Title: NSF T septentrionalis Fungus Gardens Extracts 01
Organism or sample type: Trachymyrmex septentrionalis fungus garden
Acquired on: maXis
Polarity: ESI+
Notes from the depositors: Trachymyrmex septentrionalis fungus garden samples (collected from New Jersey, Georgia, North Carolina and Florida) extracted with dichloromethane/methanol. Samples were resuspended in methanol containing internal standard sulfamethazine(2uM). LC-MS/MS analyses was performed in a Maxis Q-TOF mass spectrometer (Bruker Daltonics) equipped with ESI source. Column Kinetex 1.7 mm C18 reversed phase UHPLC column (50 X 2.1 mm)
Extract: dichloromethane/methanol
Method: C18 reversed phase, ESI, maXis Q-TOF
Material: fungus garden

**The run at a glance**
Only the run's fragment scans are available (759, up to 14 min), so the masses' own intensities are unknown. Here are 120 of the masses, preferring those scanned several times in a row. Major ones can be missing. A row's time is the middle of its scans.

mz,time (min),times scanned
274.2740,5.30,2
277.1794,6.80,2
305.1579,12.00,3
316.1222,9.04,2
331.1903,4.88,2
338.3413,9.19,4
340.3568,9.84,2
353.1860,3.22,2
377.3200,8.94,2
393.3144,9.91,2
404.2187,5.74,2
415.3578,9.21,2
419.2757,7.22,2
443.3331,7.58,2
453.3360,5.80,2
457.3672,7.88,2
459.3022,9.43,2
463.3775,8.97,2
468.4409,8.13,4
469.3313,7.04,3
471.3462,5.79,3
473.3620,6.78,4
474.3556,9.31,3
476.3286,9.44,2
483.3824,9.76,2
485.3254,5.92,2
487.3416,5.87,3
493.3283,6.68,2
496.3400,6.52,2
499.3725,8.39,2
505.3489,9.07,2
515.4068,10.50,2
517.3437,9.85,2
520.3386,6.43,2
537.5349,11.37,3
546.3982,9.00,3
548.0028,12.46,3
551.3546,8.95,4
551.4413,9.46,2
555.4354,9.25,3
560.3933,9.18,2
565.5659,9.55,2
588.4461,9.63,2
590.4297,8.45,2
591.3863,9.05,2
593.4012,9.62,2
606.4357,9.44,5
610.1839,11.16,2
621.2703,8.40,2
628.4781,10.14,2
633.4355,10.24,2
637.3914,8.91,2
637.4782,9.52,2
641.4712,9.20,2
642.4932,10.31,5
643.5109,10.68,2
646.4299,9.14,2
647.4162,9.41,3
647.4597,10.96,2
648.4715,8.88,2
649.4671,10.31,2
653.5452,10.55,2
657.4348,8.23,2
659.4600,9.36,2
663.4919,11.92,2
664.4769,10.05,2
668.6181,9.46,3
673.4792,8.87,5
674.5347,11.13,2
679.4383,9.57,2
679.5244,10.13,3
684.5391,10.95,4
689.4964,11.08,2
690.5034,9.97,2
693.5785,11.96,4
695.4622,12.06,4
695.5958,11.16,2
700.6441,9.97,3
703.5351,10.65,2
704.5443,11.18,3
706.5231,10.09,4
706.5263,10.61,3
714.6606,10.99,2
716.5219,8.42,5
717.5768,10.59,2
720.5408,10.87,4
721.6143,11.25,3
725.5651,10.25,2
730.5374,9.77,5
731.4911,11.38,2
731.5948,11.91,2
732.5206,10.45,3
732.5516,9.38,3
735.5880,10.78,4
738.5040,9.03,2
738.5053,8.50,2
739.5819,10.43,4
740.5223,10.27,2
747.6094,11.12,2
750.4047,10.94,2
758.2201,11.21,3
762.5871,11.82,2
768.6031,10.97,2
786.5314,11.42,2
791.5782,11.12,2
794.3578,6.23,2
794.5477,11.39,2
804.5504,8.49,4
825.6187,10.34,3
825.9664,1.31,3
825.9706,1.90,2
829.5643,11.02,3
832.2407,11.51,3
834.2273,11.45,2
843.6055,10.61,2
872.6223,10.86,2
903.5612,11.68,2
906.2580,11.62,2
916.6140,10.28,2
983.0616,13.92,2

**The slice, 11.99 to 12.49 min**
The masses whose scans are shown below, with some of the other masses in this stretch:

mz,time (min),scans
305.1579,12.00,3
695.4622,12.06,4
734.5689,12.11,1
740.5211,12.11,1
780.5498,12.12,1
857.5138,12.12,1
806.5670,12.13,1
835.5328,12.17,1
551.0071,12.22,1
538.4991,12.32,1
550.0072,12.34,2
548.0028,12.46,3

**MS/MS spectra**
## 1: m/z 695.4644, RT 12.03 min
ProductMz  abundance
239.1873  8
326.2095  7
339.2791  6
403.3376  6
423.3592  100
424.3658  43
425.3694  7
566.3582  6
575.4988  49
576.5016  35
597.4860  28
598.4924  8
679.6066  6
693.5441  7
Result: Likely formula C37H69O8P ([M+Na]+, ion C37H69NaO8P+). This scan alone may not settle the call.
Annotated peaks:
  597.4860 C37H66NaO4+ (loss of H3PO4)
  575.4988 C35H68NaO4+
  424.3658 C28H49NaO+•

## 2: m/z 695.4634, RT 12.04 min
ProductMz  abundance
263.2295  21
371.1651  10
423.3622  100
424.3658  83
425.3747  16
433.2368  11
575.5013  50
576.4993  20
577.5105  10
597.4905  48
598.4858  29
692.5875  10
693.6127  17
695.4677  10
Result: Ion formula C37H69NaO8P+; adduct and structure open. This scan alone may not settle the call.

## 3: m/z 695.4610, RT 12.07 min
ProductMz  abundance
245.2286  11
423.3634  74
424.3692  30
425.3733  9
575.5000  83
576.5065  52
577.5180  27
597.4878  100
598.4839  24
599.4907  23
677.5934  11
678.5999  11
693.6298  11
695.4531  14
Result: Ion formula C37H69NaO8P+; adduct and structure open.

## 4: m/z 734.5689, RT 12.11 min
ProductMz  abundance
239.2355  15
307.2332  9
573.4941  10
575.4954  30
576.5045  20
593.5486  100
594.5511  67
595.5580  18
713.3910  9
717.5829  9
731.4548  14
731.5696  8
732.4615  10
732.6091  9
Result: PE 35:0, C40H80NO8P, [M+H]+; phosphatidylethanolamine by its class-specific fragments. Only the total of carbons and double bonds is known.
Annotated peaks:
  593.5486 C38H73O4+

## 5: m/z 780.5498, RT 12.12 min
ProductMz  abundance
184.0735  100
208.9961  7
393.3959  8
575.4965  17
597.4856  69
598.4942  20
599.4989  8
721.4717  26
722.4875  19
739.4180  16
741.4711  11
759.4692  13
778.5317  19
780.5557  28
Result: Tentative composition C42H80NNaO8P+.
Annotated peaks:
  780.5557 precursor
  722.4875 C39H72NaO8P+•

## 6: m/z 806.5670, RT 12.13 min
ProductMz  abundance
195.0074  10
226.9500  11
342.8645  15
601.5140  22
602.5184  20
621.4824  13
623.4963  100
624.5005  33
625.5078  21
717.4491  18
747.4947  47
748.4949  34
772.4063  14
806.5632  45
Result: Tentative composition C46H81NO8P+.
Annotated peaks:
  806.5632 precursor
  747.4947 C43H72O8P+ (loss of C3H9N)
  621.4824 C34H70O7P+

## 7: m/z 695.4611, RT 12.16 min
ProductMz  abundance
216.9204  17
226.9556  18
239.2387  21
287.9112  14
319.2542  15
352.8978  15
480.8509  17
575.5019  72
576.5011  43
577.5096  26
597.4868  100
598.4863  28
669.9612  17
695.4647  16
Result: Likely formula C37H69O8P ([M+Na]+, ion C37H69NaO8P+).

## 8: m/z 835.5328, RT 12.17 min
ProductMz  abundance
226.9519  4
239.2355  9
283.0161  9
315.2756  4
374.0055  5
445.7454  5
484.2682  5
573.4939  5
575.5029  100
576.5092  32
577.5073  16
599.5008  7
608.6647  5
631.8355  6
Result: Likely formula C43H79O13P ([M+H]+, ion C43H80O13P+).
Annotated peaks:
  599.5008 C39H67O4+
  575.5029 C37H67O4+
  283.0161 C15H8O4P+
  239.2355 C16H31O+

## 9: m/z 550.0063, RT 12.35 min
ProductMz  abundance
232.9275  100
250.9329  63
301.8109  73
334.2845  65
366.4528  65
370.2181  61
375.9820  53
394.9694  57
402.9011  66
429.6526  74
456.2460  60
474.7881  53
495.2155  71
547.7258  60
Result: Reads as inorganic or metal-containing ion.

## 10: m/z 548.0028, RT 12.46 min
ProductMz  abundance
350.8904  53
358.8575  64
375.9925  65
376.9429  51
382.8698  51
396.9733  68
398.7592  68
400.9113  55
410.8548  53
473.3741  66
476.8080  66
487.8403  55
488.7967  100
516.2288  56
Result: Reads as inorganic or metal-containing ion.

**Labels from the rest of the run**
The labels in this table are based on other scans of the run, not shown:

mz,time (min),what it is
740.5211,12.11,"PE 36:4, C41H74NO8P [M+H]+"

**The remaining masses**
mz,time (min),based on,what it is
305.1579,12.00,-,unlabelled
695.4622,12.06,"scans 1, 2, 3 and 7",probably C37H69O8P [M+Na]+
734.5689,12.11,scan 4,"PE 35:0, C40H80NO8P [M+H]+"
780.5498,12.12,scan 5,tentatively C42H80NNaO8P+
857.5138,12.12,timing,probably [M+Na]+ of the molecule that gives 835.5328 (C43H79O13P)
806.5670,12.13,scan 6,tentatively C46H81NO8P+
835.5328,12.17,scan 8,probably C43H79O13P [M+H]+
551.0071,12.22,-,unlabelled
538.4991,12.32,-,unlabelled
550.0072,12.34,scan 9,probably an inorganic or metal-containing ion
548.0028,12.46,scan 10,probably an inorganic or metal-containing ion

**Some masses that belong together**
- At 12.17 min, 2 masses probably come from one molecule, C43H79O13P: 835.5328 [M+H]+ and 857.5138 [M+Na]+.